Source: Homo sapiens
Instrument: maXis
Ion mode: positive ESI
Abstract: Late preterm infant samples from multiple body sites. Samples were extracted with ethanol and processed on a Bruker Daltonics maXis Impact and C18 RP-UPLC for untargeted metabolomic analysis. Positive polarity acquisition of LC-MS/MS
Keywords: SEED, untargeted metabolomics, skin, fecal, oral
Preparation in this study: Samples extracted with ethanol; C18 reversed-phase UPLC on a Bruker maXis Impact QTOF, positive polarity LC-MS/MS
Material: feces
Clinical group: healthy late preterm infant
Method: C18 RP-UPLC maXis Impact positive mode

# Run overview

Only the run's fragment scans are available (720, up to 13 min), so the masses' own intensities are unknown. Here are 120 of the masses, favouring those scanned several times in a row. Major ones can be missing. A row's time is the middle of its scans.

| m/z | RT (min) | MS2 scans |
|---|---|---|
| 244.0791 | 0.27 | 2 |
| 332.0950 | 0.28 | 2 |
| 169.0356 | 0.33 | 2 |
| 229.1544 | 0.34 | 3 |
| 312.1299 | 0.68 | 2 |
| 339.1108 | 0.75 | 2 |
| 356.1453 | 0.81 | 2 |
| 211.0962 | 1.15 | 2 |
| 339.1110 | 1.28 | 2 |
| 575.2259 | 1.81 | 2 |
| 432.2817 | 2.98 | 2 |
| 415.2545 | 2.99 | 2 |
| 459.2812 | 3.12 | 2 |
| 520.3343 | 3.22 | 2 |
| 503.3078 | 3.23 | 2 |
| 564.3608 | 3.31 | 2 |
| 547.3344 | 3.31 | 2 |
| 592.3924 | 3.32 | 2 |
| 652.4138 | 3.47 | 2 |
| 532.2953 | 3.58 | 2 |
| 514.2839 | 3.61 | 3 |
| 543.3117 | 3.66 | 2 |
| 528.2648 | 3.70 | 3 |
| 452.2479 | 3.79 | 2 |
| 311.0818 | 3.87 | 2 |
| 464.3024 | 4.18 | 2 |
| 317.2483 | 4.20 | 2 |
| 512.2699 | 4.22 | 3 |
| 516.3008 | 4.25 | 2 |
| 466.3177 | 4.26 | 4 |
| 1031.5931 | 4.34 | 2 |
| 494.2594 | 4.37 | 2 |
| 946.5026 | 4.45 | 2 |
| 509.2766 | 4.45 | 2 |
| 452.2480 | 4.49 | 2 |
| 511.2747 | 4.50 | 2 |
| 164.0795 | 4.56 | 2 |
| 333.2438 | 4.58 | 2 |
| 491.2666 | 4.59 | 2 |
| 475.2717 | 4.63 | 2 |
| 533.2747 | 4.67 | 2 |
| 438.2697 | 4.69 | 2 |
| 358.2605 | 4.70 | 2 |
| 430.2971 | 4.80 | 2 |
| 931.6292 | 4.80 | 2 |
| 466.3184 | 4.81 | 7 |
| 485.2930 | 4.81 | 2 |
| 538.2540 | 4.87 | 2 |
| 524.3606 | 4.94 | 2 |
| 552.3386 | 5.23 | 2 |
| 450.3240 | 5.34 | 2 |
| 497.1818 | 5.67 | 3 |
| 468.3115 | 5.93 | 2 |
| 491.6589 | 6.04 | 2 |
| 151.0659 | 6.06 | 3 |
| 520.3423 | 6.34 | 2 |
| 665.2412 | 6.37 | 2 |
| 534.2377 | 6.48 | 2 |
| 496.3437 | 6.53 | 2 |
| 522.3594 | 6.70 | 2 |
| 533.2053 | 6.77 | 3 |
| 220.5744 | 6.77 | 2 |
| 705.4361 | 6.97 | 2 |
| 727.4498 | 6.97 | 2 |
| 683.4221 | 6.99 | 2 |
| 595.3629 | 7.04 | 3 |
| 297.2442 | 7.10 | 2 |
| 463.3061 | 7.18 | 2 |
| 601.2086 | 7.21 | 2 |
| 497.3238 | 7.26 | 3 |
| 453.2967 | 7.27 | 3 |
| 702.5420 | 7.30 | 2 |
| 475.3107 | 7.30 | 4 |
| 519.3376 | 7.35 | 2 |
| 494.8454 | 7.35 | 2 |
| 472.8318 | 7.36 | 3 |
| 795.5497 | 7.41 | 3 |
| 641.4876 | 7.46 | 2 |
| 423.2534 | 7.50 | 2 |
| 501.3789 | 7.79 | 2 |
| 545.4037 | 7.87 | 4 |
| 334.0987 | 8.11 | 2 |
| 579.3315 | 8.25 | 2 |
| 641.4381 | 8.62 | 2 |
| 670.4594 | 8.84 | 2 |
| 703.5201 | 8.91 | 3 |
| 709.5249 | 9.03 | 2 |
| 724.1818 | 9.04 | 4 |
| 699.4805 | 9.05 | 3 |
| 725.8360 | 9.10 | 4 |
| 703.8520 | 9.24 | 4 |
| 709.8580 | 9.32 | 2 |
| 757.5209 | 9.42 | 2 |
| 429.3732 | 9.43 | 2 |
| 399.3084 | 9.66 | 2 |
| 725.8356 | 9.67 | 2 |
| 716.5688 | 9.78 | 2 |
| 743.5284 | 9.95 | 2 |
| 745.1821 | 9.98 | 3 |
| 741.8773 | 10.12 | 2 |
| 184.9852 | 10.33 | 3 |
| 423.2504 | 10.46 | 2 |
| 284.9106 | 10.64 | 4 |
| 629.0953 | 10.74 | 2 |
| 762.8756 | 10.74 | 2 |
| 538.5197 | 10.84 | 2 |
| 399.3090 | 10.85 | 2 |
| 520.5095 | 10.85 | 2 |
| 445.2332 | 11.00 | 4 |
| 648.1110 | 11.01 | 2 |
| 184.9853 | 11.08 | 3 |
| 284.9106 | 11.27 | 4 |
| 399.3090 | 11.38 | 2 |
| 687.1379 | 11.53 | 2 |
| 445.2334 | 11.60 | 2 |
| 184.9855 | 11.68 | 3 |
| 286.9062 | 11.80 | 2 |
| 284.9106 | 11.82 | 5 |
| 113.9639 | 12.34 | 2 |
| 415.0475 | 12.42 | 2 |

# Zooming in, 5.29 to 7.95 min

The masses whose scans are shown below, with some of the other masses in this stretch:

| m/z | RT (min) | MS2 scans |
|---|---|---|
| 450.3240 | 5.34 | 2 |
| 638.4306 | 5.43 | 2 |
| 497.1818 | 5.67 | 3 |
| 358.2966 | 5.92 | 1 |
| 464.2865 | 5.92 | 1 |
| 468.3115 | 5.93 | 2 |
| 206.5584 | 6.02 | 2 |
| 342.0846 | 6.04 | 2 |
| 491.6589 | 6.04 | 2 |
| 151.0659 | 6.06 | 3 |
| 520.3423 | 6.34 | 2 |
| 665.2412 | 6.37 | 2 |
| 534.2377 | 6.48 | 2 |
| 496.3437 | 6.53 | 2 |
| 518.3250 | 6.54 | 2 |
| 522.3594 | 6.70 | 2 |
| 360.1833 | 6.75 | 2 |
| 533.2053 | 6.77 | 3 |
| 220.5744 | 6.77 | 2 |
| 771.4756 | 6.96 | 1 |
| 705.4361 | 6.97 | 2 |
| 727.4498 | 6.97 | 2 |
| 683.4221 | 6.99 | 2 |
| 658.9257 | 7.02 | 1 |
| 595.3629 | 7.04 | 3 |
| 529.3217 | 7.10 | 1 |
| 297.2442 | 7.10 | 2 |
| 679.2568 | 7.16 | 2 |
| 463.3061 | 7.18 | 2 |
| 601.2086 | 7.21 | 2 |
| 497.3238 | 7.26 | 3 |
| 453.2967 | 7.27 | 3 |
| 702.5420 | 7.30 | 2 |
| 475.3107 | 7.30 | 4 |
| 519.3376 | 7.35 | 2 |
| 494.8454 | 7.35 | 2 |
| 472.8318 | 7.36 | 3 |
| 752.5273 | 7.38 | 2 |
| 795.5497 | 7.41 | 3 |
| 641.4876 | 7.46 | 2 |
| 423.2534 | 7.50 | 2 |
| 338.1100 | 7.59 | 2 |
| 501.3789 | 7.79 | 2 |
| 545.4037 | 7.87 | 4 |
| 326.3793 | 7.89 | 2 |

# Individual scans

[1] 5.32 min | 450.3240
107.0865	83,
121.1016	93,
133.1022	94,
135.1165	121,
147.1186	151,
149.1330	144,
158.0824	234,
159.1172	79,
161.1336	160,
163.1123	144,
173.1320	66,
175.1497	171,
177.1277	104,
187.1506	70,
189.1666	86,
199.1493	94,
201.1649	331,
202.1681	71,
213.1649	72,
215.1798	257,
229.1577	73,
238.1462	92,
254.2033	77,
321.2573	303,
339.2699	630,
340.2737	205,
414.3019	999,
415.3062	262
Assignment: Glycoursodeoxycholic acid, C26H43NO5, [M+H]+, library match (level 2). SMILES CC(CCC(=O)NCC(=O)O)C1CCC2C3C(O)CC4CC(O)CCC4(C)C3CCC12C The isomer glycodeoxycholic acid (CC(CCC(=O)NCC(=O)O)C1CCC2C3CCC4CC(O)CCC4(C)C3CC(O)C12C) fits about as well.
Fragment ions: m/z 414.3019 C26H40NO3+ (2 H2O lost) | m/z 339.2699 C24H35O+ | m/z 321.2573 C24H33+ | m/z 238.1462 C13H20NO3+ | m/z 229.1577 C16H21O+ | m/z 215.1798 C16H23+ | m/z 213.1649 C16H21+ | m/z 201.1649 C15H21+ | m/z 199.1493 C15H19+ | m/z 177.1277 C12H17O+ | m/z 175.1497 C13H19+ | m/z 173.1320 C13H17+ | m/z 163.1123 C11H15O+ | m/z 161.1336 C12H17+ | m/z 159.1172 C12H15+ | m/z 158.0824 C7H12NO3+ | m/z 149.1330 C11H17+ | m/z 147.1186 C11H15+ | m/z 135.1165 C10H15+ | m/z 133.1022 C10H13+ | m/z 121.1016 C9H13+ | m/z 107.0865 C8H11+

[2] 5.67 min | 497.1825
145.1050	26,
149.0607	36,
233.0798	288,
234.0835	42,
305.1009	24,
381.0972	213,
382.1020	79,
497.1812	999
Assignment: Ion C25H30NaO9+, likely [M+Na]+ of C25H30O9; structure open.
Fragment ions: m/z 497.1812 C25H30NaO9+ (precursor) | m/z 381.0972 C19H18NaO7+ | m/z 149.0607 C9H9O2+

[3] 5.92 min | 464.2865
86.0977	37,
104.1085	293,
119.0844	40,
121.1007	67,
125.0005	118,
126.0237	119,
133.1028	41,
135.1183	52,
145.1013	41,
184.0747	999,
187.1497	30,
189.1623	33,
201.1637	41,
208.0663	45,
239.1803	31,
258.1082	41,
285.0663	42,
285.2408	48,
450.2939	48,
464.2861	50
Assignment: Small ions: 135.1183 C10H15+, 104.1085 C5H14NO+. Often a marker: 104.1085 (choline); isomers are possible. No formula scored well. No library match.

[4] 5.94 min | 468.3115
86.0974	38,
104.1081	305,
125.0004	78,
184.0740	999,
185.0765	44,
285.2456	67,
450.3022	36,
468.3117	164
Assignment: [M+H]+ of LPC 14:0, C22H46NO7P (rule-based lipid annotation). The spectrum gives chain length, not branching or attachment site.
Fragment ions: m/z 468.3117 C22H47NO7P+ (precursor) | m/z 184.0740 C5H15NO4P+ | m/z 125.0004 C2H6O4P+ | m/z 104.1081 C5H14NO+

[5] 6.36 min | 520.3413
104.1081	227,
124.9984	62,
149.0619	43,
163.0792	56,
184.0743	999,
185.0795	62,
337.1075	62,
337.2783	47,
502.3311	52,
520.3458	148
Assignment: lysophosphatidylcholine; LPC 18:2; C26H50NO7P; [M+H]+.
Fragment ions: m/z 520.3458 C26H51NO7P+ (precursor) | m/z 502.3311 C26H49NO6P+ (H2O lost) | m/z 184.0743 C5H15NO4P+ | m/z 104.1081 C5H14NO+

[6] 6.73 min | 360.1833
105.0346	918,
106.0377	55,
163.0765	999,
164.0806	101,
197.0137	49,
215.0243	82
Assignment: [M+NH4]+ of C20H22O5; best candidate, uncertain: Di(propylene glycol) dibenzoate, CC(COCC(C)OC(=O)c1ccccc1)OC(=O)c1ccccc1.
Ranked candidates for C20H22O5 [M+NH4]+: Di(propylene glycol) dibenzoate, CC(COCC(C)OC(=O)c1ccccc1)OC(=O)c1ccccc1, p=62% | 2-(2-benzoyloxypropoxy)propyl benzoate, CC(COC(=O)c1ccccc1)OCC(C)OC(=O)c1ccccc1, p=14% | 2-(1-benzoyloxypropan-2-yloxy)propyl benzoate, CC(COC(=O)c1ccccc1)OC(C)COC(=O)c1ccccc1, p=6% | 3-(3-benzoyloxypropoxy)propyl benzoate, O=C(OCCCOCCCOC(=O)c1ccccc1)c1ccccc1, p=4% | something else, p=14%
Fragment ions: m/z 163.0765 C10H11O2+ | m/z 105.0346 C7H5O+

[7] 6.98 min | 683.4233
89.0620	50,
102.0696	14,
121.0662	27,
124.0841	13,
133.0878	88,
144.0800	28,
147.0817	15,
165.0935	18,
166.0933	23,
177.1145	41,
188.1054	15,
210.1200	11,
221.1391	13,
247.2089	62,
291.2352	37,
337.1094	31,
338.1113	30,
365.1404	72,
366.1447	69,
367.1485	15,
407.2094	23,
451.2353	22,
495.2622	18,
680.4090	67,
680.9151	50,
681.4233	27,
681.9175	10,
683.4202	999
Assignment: Small ions: 121.0662 C8H9O+. No formula scored well. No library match.

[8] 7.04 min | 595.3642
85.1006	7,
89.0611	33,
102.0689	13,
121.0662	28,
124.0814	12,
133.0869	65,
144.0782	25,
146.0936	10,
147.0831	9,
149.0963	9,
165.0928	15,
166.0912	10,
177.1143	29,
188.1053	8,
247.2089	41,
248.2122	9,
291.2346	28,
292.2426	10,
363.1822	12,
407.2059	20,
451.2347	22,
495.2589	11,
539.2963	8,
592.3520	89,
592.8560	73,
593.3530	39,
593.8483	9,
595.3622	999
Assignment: Small ions: 121.0662 C8H9O+, 89.0611 C4H9O2+, 85.1006 C6H13+. Often a marker: 89.0611 (polyethylene glycol unit); isomers are possible. No formula scored well. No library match.

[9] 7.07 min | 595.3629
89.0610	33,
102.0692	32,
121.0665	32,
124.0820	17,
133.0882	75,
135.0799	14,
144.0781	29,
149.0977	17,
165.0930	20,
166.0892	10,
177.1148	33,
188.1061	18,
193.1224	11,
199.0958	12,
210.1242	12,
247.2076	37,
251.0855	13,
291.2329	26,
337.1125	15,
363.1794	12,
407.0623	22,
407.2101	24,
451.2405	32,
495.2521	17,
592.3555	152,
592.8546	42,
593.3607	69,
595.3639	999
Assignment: Small ions: 149.0977 C10H13O+, 89.0610 C4H9O2+. Often a marker: 89.0610 (polyethylene glycol unit); isomers are possible. No formula scored well. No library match.

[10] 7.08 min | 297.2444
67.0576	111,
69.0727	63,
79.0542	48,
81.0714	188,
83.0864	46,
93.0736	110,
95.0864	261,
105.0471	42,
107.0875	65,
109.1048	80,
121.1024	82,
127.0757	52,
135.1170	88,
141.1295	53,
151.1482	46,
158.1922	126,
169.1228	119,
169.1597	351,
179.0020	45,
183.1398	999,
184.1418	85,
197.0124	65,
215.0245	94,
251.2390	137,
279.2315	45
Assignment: Best ion formula, uncertain: C18H33O3+.
Fragment ions: m/z 279.2315 C18H31O2+ (H2O lost) | m/z 251.2390 C17H31O+ (CH2O2 lost) | m/z 183.1398 C11H19O2+ | m/z 169.1597 C11H21O+ | m/z 169.1228 C10H17O2+ | m/z 151.1482 C11H19+ | m/z 135.1170 C10H15+ | m/z 127.0757 C7H11O2+ | m/z 121.1024 C9H13+ | m/z 95.0864 C7H11+ | m/z 83.0864 C6H11+ | m/z 81.0714 C6H9+ | m/z 79.0542 C6H7+

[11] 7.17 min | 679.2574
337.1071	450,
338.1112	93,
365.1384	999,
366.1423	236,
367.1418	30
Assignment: Ranked ion formulas (unconfirmed): C28H43N2O17+, score 0.09. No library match.

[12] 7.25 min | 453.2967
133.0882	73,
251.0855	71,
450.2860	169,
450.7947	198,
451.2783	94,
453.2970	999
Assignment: Best ion formula, uncertain: C27H42NaO4+. Another ion of the same compound would help confirm this.

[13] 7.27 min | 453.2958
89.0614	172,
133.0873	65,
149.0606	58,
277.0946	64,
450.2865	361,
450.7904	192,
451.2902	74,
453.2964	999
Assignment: Best ion formula, uncertain: C27H42NaO4+. Another ion of the same compound would help confirm this.

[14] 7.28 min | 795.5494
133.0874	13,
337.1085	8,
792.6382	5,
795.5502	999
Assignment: Best ion formula, uncertain: C39H80NaO14+. Another ion of the same compound would help confirm this.

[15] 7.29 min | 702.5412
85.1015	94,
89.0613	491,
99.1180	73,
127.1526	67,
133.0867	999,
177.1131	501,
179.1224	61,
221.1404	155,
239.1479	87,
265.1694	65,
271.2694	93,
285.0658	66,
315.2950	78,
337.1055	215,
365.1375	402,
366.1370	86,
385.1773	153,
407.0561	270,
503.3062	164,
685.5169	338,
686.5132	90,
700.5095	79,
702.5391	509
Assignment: Best ion formula, uncertain: C35H76NO12+.
Ranked candidates for C35H72O12 [M+NH4]+: CCCCCCCCCCCCCOCCOCCOCCOCCOCCOCCOCCOCCOCCOCCOCCO, p=34% | CC(C)CCCCCCCCCCOCCOCCOCCOCCOCCOCCOCCOCCOCCOCCOCCO, p=4% | something else, p=62%
Fragment ions: m/z 702.5391 C35H76NO12+ (precursor) | m/z 686.5132 C34H72NO12+ (CH4 lost) | m/z 685.5169 C35H73O12+ (NH3 lost) | m/z 503.3062 C22H47O12+ | m/z 239.1479 C10H23O6+ | m/z 221.1404 C10H21O5+ | m/z 177.1131 C8H17O4+ | m/z 133.0867 C6H13O3+ | m/z 99.1180 C7H15+ | m/z 89.0613 C4H9O2+ | m/z 85.1015 C6H13+

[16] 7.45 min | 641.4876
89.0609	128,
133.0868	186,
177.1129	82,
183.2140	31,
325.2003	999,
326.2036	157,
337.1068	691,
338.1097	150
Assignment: Best ion formula, uncertain: C33H69O11+. A better scan would help confirm this.
Fragment ions: m/z 325.2003 C18H29O5+ | m/z 177.1129 C8H17O4+ | m/z 133.0868 C6H13O3+ | m/z 89.0609 C4H9O2+

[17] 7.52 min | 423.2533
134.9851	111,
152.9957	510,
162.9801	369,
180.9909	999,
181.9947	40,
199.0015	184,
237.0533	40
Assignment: Ion C20H40O7P+, likely [M+H]+ of C20H39O7P; structure open. A better scan would help confirm this.
Ranked candidates for C20H39O7P [M+H]+: dibutyl 2-dibutoxyphosphorylbutanedioate, CCCCOC(=O)CC(C(=O)OCCCC)P(=O)(OCCCC)OCCCC, p=38% | something else, p=62%
Fragment ions: m/z 199.0015 C4H8O7P+ | m/z 180.9909 C4H6O6P+ | m/z 162.9801 C4H4O5P+ | m/z 152.9957 C3H6O5P+ | m/z 134.9851 C3H4O4P+

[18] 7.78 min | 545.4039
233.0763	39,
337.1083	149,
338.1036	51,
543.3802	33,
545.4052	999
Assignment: Best ion formula, uncertain: C28H58NaO8+. Another ion of the same compound would help confirm this.

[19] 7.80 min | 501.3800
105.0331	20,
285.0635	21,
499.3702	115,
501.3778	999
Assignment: Best ion formula, uncertain: C26H54NaO7+. Another ion of the same compound would help confirm this.

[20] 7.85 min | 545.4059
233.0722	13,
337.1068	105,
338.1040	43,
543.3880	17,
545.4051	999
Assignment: Best ion formula, uncertain: C28H58NaO8+. Another ion of the same compound would help confirm this.

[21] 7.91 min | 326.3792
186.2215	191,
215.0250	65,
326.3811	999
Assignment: [M]+ of C22H48N; probably Didecyl-dimethylammonium, CCCCCCCCCC[N+](C)(C)CCCCCCCCCC or a near isomer. A better scan would help confirm this.
Fragment ions: m/z 326.3811 C22H48N+ (precursor) | m/z 186.2215 C12H28N+

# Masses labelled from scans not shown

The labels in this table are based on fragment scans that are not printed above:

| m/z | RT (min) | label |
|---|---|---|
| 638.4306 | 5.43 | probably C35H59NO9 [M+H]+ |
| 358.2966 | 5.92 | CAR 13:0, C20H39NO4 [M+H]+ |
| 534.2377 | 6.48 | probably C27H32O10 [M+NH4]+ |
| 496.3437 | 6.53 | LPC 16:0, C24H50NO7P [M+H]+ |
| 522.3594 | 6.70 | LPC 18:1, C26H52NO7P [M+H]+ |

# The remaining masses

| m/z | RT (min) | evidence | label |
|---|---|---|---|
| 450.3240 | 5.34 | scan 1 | putatively Glycoursodeoxycholic acid or an isomer, C26H43NO5 [M+H]+ |
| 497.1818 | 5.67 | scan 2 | probably C25H30O9 [M+Na]+ |
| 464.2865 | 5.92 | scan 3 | unlabelled |
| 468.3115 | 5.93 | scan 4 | LPC 14:0, C22H46NO7P [M+H]+ |
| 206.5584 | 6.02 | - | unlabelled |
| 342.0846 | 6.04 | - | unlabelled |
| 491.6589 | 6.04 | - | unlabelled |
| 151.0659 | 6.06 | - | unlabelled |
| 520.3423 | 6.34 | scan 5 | LPC 18:2, C26H50NO7P [M+H]+ |
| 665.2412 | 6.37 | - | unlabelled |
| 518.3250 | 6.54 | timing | probably [M+Na]+ of the molecule that gives 496.3437 (LPC 16:0) |
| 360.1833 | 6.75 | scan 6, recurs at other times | tentatively Di(propylene glycol) dibenzoate, C20H22O5 [M+NH4]+, usually a lab contaminant (perhaps background, or a peak's tail) |
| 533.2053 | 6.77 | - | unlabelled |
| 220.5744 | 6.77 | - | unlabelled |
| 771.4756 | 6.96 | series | probably an ethoxylated polymer, in a series 44.026 Da apart in neutral mass |
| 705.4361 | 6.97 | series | probably an ethoxylated polymer, in a series 44.026 Da apart in neutral mass |
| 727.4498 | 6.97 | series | probably an ethoxylated polymer, in a series 44.026 Da apart in neutral mass |
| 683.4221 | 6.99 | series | probably an ethoxylated polymer, in a series 44.026 Da apart in neutral mass |
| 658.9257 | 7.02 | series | probably an ethoxylated polymer, in a series 44.026 Da apart in neutral mass |
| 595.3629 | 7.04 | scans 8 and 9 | unlabelled |
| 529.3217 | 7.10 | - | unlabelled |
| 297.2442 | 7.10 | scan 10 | tentatively C18H33O3+ |
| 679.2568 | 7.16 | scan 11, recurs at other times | unlabelled (perhaps background, or a peak's tail) |
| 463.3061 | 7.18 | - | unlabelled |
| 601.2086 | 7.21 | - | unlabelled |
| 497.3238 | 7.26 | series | probably an ethoxylated polymer, in a series 44.026 Da apart in neutral mass |
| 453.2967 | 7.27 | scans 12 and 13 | tentatively C27H42NaO4+, in a PEG-type series, so probably a contaminant |
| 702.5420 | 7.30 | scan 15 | tentatively C35H76NO12+ |
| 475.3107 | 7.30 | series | probably an ethoxylated polymer, in a series 44.026 Da apart in neutral mass |
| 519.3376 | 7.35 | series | probably an ethoxylated polymer, in a series 44.026 Da apart in neutral mass |
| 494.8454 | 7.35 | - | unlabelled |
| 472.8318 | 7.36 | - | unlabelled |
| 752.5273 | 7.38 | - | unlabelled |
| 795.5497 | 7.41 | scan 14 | tentatively C39H80NaO14+ |
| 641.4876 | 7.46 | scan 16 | tentatively C33H69O11+ |
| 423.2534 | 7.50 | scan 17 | probably C20H39O7P [M+H]+ |
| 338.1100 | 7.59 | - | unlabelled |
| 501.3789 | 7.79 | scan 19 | tentatively C26H54NaO7+ |
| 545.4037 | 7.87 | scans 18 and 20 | tentatively C28H58NaO8+ |
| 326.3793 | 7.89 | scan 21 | likely Didecyl-dimethylammonium or an isomer, C22H48N [M]+, usually a lab contaminant |

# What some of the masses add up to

- At 6.53 min, 2 masses probably come from one molecule, LPC 16:0 (C24H50NO7P): 496.3437 [M+H]+ and 518.3250 [M+Na]+.